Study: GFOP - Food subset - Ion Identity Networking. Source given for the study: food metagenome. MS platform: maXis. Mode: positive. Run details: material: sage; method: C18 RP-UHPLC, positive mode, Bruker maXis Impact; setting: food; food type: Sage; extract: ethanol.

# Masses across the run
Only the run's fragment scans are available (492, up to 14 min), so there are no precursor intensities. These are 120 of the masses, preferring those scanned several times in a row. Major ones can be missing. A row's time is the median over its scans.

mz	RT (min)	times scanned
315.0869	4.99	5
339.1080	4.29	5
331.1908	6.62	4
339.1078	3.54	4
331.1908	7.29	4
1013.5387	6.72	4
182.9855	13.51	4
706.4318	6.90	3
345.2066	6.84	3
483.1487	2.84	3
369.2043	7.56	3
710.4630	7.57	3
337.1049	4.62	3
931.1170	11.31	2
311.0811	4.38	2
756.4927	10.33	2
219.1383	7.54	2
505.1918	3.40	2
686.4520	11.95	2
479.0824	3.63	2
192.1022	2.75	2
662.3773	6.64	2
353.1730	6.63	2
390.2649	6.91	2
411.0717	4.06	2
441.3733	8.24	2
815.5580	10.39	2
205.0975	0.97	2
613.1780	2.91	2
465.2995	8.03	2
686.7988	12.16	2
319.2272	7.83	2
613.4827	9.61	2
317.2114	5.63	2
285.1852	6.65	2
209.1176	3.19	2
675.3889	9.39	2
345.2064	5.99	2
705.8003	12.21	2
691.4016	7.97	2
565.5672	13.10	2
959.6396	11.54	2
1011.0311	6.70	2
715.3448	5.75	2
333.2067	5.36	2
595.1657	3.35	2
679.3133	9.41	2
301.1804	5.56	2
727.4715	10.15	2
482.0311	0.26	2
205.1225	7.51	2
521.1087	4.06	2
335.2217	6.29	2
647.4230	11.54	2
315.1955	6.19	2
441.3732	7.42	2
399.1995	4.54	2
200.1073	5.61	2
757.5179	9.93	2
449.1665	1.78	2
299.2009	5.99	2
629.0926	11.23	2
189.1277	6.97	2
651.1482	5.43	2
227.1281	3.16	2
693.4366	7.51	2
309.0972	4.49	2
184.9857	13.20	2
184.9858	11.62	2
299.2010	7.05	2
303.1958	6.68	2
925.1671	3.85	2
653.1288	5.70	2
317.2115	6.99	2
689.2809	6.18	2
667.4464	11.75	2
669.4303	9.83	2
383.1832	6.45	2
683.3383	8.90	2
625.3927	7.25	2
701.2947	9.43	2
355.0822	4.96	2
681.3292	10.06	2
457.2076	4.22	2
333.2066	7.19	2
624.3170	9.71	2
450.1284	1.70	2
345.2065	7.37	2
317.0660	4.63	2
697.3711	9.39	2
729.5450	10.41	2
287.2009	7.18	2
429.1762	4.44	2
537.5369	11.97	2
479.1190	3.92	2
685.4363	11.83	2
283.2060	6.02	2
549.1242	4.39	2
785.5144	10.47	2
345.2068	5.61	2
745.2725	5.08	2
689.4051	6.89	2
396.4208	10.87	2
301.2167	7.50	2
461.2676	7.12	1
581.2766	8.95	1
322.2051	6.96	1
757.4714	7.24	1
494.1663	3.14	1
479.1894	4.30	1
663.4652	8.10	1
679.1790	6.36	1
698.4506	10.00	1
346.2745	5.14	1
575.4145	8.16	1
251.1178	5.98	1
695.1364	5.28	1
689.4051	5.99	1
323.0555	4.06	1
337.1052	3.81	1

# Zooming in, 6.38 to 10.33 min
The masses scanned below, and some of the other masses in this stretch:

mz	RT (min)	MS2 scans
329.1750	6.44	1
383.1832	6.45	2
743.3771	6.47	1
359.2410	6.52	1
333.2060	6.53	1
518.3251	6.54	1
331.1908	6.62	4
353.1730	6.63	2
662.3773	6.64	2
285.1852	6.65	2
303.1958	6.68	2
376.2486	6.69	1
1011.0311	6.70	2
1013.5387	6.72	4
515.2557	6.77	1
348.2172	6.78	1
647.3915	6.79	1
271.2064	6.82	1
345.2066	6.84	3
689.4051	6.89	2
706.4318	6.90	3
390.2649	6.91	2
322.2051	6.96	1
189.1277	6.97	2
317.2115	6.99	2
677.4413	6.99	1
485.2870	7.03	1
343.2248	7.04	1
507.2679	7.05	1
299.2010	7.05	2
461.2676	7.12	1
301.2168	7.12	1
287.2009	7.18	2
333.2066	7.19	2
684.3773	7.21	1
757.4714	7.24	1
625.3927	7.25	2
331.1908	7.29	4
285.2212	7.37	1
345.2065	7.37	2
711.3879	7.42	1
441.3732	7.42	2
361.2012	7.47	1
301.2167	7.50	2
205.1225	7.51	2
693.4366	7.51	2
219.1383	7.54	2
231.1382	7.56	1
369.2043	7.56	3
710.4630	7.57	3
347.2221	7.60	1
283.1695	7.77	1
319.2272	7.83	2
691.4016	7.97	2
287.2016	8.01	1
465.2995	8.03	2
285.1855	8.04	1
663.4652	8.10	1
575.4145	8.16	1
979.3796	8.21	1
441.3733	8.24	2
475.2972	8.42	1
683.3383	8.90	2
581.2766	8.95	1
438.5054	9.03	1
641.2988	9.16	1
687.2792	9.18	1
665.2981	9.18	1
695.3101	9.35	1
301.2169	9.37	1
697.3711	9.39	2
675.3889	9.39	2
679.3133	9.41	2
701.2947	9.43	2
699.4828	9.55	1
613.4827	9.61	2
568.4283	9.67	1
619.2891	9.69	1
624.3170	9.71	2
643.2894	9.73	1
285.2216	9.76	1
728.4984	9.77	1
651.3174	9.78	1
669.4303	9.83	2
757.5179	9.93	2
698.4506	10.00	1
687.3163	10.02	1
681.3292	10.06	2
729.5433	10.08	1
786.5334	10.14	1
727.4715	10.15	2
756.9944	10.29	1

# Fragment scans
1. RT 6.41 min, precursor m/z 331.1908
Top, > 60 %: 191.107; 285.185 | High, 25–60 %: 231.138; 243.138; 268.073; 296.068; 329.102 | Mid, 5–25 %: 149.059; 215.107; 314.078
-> Neutral losses: CH2O2 to 285.185. Tentatively Carnosol, CC(C)c1cc2c(c(O)c1O)C13CCCC(C)(C)C1CC2OC3=O or a related isomer (C20H26O4, [M+H]+).
Ranked candidates for C20H26O4 [M+H]+: 0.35 Carnosol, CC(C)c1cc2c(c(O)c1O)C13CCCC(C)(C)C1CC2OC3=O; 0.13 CC(C)c1cc(O)c2c(c1O)C1CC3C(C)(C)CCCC23C(=O)O1; 0.11 CC(C)c1cc2c(c(O)c1O)C13CCCC(C)(COC1=O)C3CC2; 0.04 CC(C)c1cc2c(c(O)c1O)C1(C(=O)O)CCCC3(C)CC31CC2; 0.37 not listed

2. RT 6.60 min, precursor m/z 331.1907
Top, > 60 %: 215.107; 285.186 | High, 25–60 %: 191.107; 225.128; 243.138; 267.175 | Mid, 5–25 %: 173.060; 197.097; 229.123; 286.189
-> The precursor loses CH2O2 (formic acid (or H2O + CO)) to 285.186, C4H8O2 (C4H8O2) to 243.138. [M+H]+ of carnosol (C20H26O4); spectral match. CC(C)c1cc2c(c(O)c1O)C13CCCC(C)(C)C1CC2OC3=O. Belongs to Prenol lipids.

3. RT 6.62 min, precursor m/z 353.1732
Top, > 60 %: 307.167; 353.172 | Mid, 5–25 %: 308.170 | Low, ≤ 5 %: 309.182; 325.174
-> Appears at about the same time as scan 2, and together they fit one molecule, C20H26O4, as [M+H]+ there and [M+Na]+ here. So this ion is probably C20H26NaO4+.

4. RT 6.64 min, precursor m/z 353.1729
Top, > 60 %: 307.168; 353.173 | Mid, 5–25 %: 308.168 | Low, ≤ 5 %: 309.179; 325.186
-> Elutes with scan 2, and together they fit one molecule, C20H26O4, as [M+H]+ there and [M+Na]+ here. That would make the ion C20H26NaO4+.

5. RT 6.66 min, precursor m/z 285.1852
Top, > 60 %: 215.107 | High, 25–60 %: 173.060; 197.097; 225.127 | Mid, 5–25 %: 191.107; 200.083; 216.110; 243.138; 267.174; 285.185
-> Peaks explained: 215.107 C14H15O2+, 173.060 C11H9O2+. Ion formula C19H25O2+; adduct and structure open.

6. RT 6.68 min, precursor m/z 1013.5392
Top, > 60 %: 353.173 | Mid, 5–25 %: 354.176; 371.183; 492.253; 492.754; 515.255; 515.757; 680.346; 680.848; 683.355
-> A weak lead: LPG 18:3, C24H43O9P, [2M+H]+. This ion alone may not settle the call.

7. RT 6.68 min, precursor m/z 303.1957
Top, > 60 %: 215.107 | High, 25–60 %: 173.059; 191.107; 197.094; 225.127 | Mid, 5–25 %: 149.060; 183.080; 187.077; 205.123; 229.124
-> Fragment formulas: 225.127 C16H17O+, 215.107 C14H15O2+, 191.107 C12H15O2+. Ion C19H27O3+, likely [M+H]+ of C19H26O3; structure open. Class: Prenol lipids.
Ranked candidates for C19H26O3 [M+H]+: 0.05 CC(C)c1cc2c(c(O)c1O)C1(C)CCCC(C)C1CC2=O; 0.05 CC(C)c1cc2c(c(O)c1O)C1CCCC(C)(C)C1C(=O)C2; 0.04 CC(C)c1cc2c(c(O)c1O)C13CCCC(C)(C)C1C3C2O; 0.86 not listed

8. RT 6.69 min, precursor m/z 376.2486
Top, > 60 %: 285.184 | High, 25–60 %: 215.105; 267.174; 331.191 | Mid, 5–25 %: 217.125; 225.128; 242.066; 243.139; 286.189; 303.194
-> Neutral losses: C2H7N to 331.191, C3H9NO2 to 285.184.

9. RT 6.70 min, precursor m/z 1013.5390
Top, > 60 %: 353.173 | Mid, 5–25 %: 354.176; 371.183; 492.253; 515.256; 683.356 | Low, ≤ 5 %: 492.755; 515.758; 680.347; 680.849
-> A weak lead: LPG 18:3, C24H43O9P, [2M+H]+. This ion alone may not settle the call.

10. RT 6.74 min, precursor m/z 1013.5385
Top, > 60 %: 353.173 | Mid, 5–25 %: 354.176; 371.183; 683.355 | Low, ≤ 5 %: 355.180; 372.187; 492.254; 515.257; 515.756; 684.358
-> A weak lead: LPG 18:3, C24H43O9P, [2M+H]+. This ion alone may not settle the call.

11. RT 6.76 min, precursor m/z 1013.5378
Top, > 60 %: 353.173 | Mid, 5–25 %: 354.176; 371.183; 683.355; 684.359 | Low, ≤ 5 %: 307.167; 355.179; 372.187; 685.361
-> Best ion formula, uncertain: C48H87O18P2+. This ion alone may not settle the call.

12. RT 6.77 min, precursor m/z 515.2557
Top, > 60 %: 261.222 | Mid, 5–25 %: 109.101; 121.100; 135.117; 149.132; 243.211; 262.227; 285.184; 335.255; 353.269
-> Fragments with one fitting formula: 149.132 C11H17+, 135.117 C10H15+, 109.101 C8H13+.

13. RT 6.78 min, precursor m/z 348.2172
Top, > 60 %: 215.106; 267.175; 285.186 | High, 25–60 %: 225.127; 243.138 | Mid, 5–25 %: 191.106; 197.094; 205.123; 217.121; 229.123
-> Fragments: 285.186 C19H25O2+, 215.106 C14H15O2+. Likely Carnosol, CC(C)c1cc2c(c(O)c1O)C13CCCC(C)(C)C1CC2OC3=O or a close isomer (C20H26O4, [M+NH4]+).
Ranked candidates for C20H26O4 [M+NH4]+: 0.49 Carnosol, CC(C)c1cc2c(c(O)c1O)C13CCCC(C)(C)C1CC2OC3=O; 0.12 CC(C)c1cc(O)c2c(c1O)C1CC3C(C)(C)CCCC23C(=O)O1; 0.05 CC(C)c1c(O)cc2c(c1O)C1CC3C(C)(C)CCCC23C(=O)O1; 0.34 not listed

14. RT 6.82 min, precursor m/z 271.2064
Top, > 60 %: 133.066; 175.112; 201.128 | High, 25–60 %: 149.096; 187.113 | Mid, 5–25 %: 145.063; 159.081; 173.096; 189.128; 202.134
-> Fragments with one fitting formula: 149.096 C10H13O+.

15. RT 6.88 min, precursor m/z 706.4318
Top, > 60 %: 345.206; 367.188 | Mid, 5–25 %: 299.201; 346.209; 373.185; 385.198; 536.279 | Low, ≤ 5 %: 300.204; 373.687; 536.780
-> Best ion formula, uncertain: C42H60NO8+. This ion alone may not settle the call.

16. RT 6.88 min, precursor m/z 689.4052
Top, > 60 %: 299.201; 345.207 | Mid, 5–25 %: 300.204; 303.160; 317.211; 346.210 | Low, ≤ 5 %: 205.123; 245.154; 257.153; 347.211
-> Ion formula C42H57O8+; adduct and structure open.

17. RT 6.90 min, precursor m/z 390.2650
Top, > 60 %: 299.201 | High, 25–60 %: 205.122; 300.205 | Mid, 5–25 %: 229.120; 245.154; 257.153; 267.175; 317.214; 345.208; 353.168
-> Peaks explained: 299.201 C20H27O2+, 257.153 C17H21O2+, 245.154 C16H21O2+, 205.122 C13H17O2+. Ion formula C23H36NO4+; adduct and structure open.

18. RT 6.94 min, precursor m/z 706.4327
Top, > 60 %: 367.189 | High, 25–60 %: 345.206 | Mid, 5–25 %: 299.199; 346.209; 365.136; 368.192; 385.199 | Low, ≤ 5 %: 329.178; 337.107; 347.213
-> Best ion formula, uncertain: C42H60NO8+. This ion alone may not settle the call.

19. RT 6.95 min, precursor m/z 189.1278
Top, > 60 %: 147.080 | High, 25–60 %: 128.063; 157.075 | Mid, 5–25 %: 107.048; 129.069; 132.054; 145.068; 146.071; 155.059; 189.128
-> Neutral losses: C3H6 to 147.080. Best ion formula, uncertain: C13H17O+. This spectrum alone may not be enough to confirm it.

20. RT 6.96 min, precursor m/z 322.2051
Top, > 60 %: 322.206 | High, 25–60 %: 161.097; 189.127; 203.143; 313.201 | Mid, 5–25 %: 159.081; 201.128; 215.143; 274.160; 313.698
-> Ranked ion formulas (unconfirmed): C15H32NO4S+ 0.18.

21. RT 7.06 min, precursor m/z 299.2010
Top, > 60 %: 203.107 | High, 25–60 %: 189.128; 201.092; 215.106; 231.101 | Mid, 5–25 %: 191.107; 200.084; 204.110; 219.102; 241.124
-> Assigned ions: 215.106 C14H15O2+, 203.107 C13H15O2+, 201.092 C13H13O2+, 189.128 C13H17O+. Ion formula C20H27O2+; adduct and structure open.

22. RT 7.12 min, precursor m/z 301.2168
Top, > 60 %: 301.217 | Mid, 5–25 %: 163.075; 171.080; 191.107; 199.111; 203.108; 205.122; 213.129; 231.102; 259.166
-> Ion formula C20H29O2+; adduct and structure open.

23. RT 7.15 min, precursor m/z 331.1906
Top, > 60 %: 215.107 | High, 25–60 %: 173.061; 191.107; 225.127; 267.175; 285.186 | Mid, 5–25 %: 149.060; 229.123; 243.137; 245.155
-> Formula C20H26O4, ion [M+H]+. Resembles carnosol (CC(C)c1cc2c(c(O)c1O)C13CCCC(C)(C)C1CC2OC3=O) but not peak for peak; possibly an isomer. Belongs to Prenol lipids.

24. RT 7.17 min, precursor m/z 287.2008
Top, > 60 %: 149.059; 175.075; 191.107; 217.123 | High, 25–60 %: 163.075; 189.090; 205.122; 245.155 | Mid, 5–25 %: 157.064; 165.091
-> Fragments: 217.123 C14H17O2+, 191.107 C12H15O2+. Ion formula C19H27O2+; adduct and structure open. Class: Prenol lipids.

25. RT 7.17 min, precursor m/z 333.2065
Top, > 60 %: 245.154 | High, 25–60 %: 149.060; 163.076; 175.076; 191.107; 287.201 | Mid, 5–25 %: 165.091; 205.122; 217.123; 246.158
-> Neutral losses: CH2O2 to 287.201. [M+H]+ of C20H28O4; best candidate, uncertain: Carnosic acid, CC(C)c1cc2c(c(O)c1O)C1(C(=O)O)CCCC(C)(C)C1CC2. Class: Prenol lipids.
Ranked candidates for C20H28O4 [M+H]+: 0.52 Carnosic acid, CC(C)c1cc2c(c(O)c1O)C1(C(=O)O)CCCC(C)(C)C1CC2; 0.09 CC(C)c1cc(O)c2c(c1O)CCC1C(C)(C)CCCC21C(=O)O; 0.09 CC(C)c1cc2c(c(O)c1O)C1(OC=O)CCCC(C)(C)C1CC2; 0.30 not listed

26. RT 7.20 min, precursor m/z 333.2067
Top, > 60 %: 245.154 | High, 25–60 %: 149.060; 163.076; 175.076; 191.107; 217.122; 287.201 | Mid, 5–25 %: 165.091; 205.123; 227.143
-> Neutral losses: CH2O2 to 287.201. [M+H]+ of C20H28O4; best candidate, uncertain: Carnosic acid, CC(C)c1cc2c(c(O)c1O)C1(C(=O)O)CCCC(C)(C)C1CC2. Class: Prenol lipids.
Ranked candidates for C20H28O4 [M+H]+: 0.52 Carnosic acid, CC(C)c1cc2c(c(O)c1O)C1(C(=O)O)CCCC(C)(C)C1CC2; 0.09 CC(C)c1cc(O)c2c(c1O)CCC1C(C)(C)CCCC21C(=O)O; 0.09 CC(C)c1cc2c(c(O)c1O)C1(OC=O)CCCC(C)(C)C1CC2; 0.30 not listed

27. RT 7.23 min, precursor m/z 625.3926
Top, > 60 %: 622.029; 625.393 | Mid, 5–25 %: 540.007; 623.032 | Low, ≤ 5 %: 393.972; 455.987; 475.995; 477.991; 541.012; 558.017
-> Best ion formula, uncertain: C34H57O10+. This spectrum alone may not be enough to confirm it.

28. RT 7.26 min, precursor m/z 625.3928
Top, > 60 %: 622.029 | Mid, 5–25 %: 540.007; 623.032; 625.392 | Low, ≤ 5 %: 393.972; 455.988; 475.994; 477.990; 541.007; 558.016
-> Best ion formula, uncertain: C34H57O10+. This spectrum alone may not be enough to confirm it. Some main peaks are unassigned, so the spectrum may be mixed.

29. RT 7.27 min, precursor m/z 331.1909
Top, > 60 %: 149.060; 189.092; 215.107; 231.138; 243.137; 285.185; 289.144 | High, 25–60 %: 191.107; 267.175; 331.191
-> Neutral losses: C3H6 to 289.144, CH2O2 to 285.185, CH2O2 + H2O to 267.175. Likely Carnosol, CC(C)c1cc2c(c(O)c1O)C13CCCC(C)(C)C1CC2OC3=O or a close isomer (C20H26O4, [M+H]+).
Ranked candidates for C20H26O4 [M+H]+: 0.28 Carnosol, CC(C)c1cc2c(c(O)c1O)C13CCCC(C)(C)C1CC2OC3=O; 0.06 15-Hydroxy-7-oxodehydroabietic acid, CC(C)(O)c1ccc2c(c1)C(=O)CC1C(C)(C(=O)O)CCCC21C; 0.04 CC(C)c1cc(O)c2c(c1O)C1CC3C(C)(C)CCCC23C(=O)O1; 0.62 not listed

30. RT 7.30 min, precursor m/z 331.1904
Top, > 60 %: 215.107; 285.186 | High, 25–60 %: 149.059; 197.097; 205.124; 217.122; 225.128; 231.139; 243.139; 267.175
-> Neutral losses: CH2O2 + H2O to 267.175. Tentatively Carnosol, CC(C)c1cc2c(c(O)c1O)C13CCCC(C)(C)C1CC2OC3=O or a related isomer (C20H26O4, [M+H]+). Class: Prenol lipids.
Ranked candidates for C20H26O4 [M+H]+: 0.17 Carnosol, CC(C)c1cc2c(c(O)c1O)C13CCCC(C)(C)C1CC2OC3=O; 0.07 CC(C)c1cc(O)c2c(c1O)C1CC3C(C)(C)CCCC23C(=O)O1; 0.06 CC(C)c1cc2c(c(O)c1O)C1C3CCC(C)(C)C1CC2OC3=O; 0.05 CC(C)c1cc2c(c(O)c1O)C13CCCC(C)(COC1=O)C3CC2; 0.04 CC(C)C1=CC(=O)C2=C(CCC3C(C)(C)CCCC23C(=O)O)C1=O; 0.61 not listed

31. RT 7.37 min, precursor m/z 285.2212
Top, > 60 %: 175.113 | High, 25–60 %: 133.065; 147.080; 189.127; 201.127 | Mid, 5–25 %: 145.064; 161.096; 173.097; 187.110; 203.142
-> Assigned product ions: 201.127 C14H17O+, 175.113 C12H15O+, 147.080 C10H11O+, 133.065 C9H9O+. Ion formula C20H29O+; adduct and structure open. Class: Prenol lipids.

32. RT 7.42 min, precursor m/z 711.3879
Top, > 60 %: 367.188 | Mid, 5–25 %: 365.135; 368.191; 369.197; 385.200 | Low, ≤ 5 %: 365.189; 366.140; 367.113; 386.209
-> Assigned product ions: 367.188 C21H28NaO4+, 365.135 C20H22NaO5+. Ion formula C42H56NaO8+; adduct and structure open. Class: Prenol lipids.

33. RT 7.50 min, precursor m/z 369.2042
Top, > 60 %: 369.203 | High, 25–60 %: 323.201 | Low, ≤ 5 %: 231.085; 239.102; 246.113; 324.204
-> Best ion formula, uncertain: C21H30NaO4+. This scan alone may not settle the call.

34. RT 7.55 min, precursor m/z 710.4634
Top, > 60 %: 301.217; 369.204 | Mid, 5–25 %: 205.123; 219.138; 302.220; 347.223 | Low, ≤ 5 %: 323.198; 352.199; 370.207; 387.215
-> Tentatively COc1c(C(C)C)cc2c(c1O)C1(C(=O)O)CCCC(C)(C)C1CC2 or a related isomer (C21H30O4, [2M+NH4]+). Class: Prenol lipids. This ion alone may not settle the call.

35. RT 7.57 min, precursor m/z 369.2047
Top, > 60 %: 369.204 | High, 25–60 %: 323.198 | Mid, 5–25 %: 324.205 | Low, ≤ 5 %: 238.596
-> Appears at about the same time as scan 34, and together they fit one molecule, C21H30O4, as [2M+NH4]+ there and [M+Na]+ here. So this ion is probably C21H30NaO4+.

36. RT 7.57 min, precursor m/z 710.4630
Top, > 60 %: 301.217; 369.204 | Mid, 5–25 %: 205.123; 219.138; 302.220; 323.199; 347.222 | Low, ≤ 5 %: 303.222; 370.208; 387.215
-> Ion formula C42H64NO8+; adduct and structure open. This ion alone may not settle the call.

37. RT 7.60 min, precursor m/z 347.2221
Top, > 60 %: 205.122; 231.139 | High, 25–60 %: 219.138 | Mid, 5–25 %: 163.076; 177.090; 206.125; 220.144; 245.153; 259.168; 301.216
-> Neutral losses: CH2O2 to 301.216. Assigned product ions: 231.139 C15H19O2+, 219.138 C14H19O2+, 205.122 C13H17O2+. Likely COc1c(C(C)C)cc2c(c1O)C1(C(=O)O)CCCC(C)(C)C1CC2 or a close isomer (C21H30O4, [M+H]+). Class: Prenol lipids.
Ranked candidates for C21H30O4 [M+H]+: 0.21 COc1c(C(C)C)cc2c(c1O)C1(C(=O)O)CCCC(C)(C)C1CC2; 0.15 COc1c(O)c(C(C)C)cc2c1C1(C(=O)O)CCCC(C)(C)C1CC2; 0.13 COC(=O)C12CCCC(C)(C)C1CCc1cc(C(C)C)c(O)c(O)c12; 0.09 12-Hydroxy-11-methoxy-8,11,13-abietatrien-20-oic acid, CCCc1cc2c(c(OC)c1O)C1(C(=O)O)CCCC(C)(C)C1CC2; 0.04 CC(C)c1cc2c(c(O)c1O)C1(C(=O)O)CCCC(C)(C)C1(C)CC2; 0.38 not listed

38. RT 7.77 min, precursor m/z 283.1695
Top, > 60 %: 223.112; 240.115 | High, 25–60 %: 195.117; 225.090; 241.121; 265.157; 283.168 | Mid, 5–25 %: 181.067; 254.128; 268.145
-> [M+H]+ of C19H22O2; best candidate, uncertain: Miltirone, CC(C)C1=Cc2ccc3c(c2C(=O)C1=O)CCCC3(C)C. Class: Prenol lipids.
Ranked candidates for C19H22O2 [M+H]+: 0.61 Miltirone, CC(C)C1=Cc2ccc3c(c2C(=O)C1=O)CCCC3(C)C; 0.39 not listed

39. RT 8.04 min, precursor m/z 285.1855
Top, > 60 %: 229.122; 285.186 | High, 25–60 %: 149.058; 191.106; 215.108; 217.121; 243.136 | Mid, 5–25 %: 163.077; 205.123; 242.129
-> Neutral losses: C4H8 to 229.122.

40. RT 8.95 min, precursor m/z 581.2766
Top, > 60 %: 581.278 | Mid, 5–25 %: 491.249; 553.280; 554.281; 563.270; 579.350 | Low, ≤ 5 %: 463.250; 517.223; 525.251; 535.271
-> Neutral losses: CO to 553.280, CH2O2 to 535.271. Fragments: 553.280 C33H37N4O4+, 525.251 C31H33N4O4+. Ion C34H37N4O5+, likely [M+H]+ of C34H36N4O5; structure open. Class: Tetrapyrroles and derivatives.
Ranked candidates for C34H36N4O5 [M+H]+: 0.04 C=CC1=C(C)c2cc3nc(c4c5[nH]c(cc6[nH]c(cc1n2)C(C)C6CC)c(C)c5C(=O)OC4=O)C(CCC(=O)OC)C3C; 0.04 CCC1=C(C=O)c2cc3[nH]c(c(C)c4nc(c5c6[nH]c(cc1n2)c(C)c6C(O)=C5)C(CCC(=O)O)C4C)c(C)c3C(C)O; 0.04 C=Cc1c2[nH]c(c1C)C=C1NC(=C3CC(=O)OC(=O)c4c3[nH]c(c4C)C=c3[nH]c(c(C)c3CC)=C2)C(CCC(=O)O)C1C; 0.88 not listed

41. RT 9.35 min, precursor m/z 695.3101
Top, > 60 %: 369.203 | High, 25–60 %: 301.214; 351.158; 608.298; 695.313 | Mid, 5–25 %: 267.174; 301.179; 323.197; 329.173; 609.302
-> No confident match or formula.

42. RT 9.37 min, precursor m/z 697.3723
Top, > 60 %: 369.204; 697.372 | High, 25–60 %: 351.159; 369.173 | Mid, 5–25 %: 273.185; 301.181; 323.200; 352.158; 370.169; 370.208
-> Best ion formula, uncertain: C41H54NaO8+. Class: Prenol lipids. This ion alone may not settle the call.

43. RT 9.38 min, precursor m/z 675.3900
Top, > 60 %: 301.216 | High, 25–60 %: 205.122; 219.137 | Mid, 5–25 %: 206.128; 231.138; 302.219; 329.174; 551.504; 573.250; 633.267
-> Best ion formula, uncertain: C41H55O8+. Class: Prenol lipids.

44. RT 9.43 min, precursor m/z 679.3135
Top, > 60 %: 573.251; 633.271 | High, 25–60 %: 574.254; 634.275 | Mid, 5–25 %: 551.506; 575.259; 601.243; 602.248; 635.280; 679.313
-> Neutral losses: C2H6O to 633.271. Assigned product ions: 633.271 C37H37N4O6+, 601.243 C36H33N4O5+, 573.251 C35H33N4O4+. Best ion formula, uncertain: C39H43N4O7+. Class: Tetrapyrroles and derivatives.

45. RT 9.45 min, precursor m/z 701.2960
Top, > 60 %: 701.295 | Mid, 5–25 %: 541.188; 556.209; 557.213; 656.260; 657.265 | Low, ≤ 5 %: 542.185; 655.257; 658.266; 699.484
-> Best ion formula, uncertain: C39H42N4NaO7+. This ion alone may not settle the call.

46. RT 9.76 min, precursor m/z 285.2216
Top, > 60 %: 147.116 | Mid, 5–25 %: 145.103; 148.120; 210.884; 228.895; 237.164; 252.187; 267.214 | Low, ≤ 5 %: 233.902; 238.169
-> Best ion formula, uncertain: C20H29O+.

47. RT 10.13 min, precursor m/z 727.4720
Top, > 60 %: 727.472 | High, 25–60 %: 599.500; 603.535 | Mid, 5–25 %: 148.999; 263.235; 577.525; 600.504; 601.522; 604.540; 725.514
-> No confident match or formula.

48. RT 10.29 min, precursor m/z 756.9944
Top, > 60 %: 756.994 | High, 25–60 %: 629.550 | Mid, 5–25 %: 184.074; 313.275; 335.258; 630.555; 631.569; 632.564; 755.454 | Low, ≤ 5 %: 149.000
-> No annotation.

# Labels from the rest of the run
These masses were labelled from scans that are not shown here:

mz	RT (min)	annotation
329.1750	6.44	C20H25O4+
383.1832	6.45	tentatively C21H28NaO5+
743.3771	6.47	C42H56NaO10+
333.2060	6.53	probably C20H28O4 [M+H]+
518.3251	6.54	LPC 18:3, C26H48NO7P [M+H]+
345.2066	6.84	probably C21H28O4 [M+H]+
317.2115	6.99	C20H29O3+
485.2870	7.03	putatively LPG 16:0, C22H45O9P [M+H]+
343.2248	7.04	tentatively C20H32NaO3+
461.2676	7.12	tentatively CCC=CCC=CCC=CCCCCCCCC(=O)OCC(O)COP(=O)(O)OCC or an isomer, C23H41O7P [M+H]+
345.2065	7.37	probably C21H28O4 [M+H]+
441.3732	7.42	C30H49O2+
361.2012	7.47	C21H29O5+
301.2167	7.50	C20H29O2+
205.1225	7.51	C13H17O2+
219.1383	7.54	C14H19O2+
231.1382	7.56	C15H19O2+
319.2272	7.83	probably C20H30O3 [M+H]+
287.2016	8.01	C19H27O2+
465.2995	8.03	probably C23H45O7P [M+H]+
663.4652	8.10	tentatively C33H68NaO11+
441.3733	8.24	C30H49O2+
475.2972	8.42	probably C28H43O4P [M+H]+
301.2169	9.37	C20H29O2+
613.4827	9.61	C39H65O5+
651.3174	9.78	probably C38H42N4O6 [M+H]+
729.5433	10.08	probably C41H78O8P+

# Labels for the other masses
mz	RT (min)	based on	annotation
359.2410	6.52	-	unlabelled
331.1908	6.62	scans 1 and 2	putatively carnosol, C20H26O4 [M+H]+
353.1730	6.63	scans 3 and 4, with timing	probably [M+Na]+ of the molecule that gives 331.1908 (putatively carnosol)
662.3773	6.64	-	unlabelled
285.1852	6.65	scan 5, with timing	probably [M+H-H2O]+ of the molecule that gives 303.1958 (C19H26O3)
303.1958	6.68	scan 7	probably C19H26O3 [M+H]+
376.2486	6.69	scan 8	unlabelled
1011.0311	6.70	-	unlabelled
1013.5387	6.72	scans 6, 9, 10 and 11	tentatively LPG 18:3, C24H43O9P [2M+H]+
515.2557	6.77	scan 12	unlabelled
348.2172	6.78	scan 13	likely Carnosol or an isomer, C20H26O4 [M+NH4]+
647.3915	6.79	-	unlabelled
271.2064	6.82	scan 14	unlabelled
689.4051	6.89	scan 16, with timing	probably [2M+H]+ of the molecule that gives 345.2066 (C21H28O4)
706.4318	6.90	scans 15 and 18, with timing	probably [2M+NH4]+ of the molecule that gives 345.2066 (C21H28O4)
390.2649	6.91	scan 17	C23H36NO4+
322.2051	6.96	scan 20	unlabelled
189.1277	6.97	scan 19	tentatively C13H17O+
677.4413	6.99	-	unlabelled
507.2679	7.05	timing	probably [M+Na]+ of the molecule that gives 485.2870 (putatively LPG 16:0)
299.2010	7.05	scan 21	C20H27O2+
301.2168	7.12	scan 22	probably C20H29O2+
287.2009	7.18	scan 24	C19H27O2+
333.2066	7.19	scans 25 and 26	tentatively Carnosic acid, C20H28O4 [M+H]+
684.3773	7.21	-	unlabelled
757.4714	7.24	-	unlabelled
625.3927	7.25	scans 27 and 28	tentatively C34H57O10+
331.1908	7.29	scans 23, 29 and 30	likely Carnosol or an isomer, C20H26O4 [M+H]+
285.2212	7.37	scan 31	C20H29O+
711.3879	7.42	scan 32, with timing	probably [2M+Na]+ of the molecule that gives 345.2065 (C21H28O4)
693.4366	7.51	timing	probably [2M+H]+ of the molecule that gives 710.4630 (C21H30O4)
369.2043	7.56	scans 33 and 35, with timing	probably [M+Na]+ of the molecule that gives 347.2221 (C21H30O4)
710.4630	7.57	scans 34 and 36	tentatively COc1c(C(C)C)cc2c(c1O)C1(C(=O)O)CCCC(C)(C)C1CC2 or an isomer, C21H30O4 [2M+NH4]+
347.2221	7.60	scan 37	likely COc1c(C(C)C)cc2c(c1O)C1(C(=O)O)CCCC(C)(C)C1CC2 or an isomer, C21H30O4 [M+H]+
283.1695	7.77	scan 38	tentatively Miltirone, C19H22O2 [M+H]+
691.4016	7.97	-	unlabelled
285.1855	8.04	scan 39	unlabelled
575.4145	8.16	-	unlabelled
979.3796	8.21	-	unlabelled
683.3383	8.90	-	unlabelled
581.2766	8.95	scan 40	probably C34H36N4O5 [M+H]+
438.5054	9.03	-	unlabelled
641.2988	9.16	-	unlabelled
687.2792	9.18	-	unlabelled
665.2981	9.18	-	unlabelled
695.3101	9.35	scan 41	unlabelled
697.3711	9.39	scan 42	tentatively C41H54NaO8+
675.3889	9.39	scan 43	tentatively C41H55O8+
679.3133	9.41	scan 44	tentatively C39H43N4O7+
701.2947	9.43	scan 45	tentatively C39H42N4NaO7+
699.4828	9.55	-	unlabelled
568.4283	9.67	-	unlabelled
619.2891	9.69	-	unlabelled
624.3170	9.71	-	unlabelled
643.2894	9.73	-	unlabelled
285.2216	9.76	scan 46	tentatively C20H29O+
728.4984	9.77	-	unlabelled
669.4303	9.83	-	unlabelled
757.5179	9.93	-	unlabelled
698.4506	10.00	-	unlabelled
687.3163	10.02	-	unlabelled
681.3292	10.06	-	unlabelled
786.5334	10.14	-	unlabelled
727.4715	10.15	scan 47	unlabelled
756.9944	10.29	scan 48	unlabelled

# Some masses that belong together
- At 6.62 min, 2 masses probably come from one molecule, putatively carnosol (C20H26O4): 331.1908 [M+H]+ and 353.1730 [M+Na]+.
- At 6.68 min, 2 masses probably come from one molecule, C19H26O3: 303.1958 [M+H]+ and 285.1852 [M+H-H2O]+.
- At 6.84 min, 3 masses probably come from one molecule, C21H28O4: 345.2066 [M+H]+, 689.4051 [2M+H]+ and 706.4318 [2M+NH4]+.
- At 7.03 min, 2 masses probably come from one molecule, putatively LPG 16:0 (C22H45O9P): 485.2870 [M+H]+ and 507.2679 [M+Na]+.
- At 7.37 min, 2 masses probably come from one molecule, C21H28O4: 345.2065 [M+H]+ and 711.3879 [2M+Na]+.
- At 7.57 min, 2 masses probably come from one molecule, tentatively COc1c(C(C)C)cc2c(c1O)C1(C(=O)O)CCCC(C)(C)C1CC2 or an isomer (C21H30O4): 710.4630 [2M+NH4]+ and 693.4366 [2M+H]+.
- At 7.60 min, 2 masses probably come from one molecule, likely COc1c(C(C)C)cc2c(c1O)C1(C(=O)O)CCCC(C)(C)C1CC2 or an isomer (C21H30O4): 347.2221 [M+H]+ and 369.2043 [M+Na]+.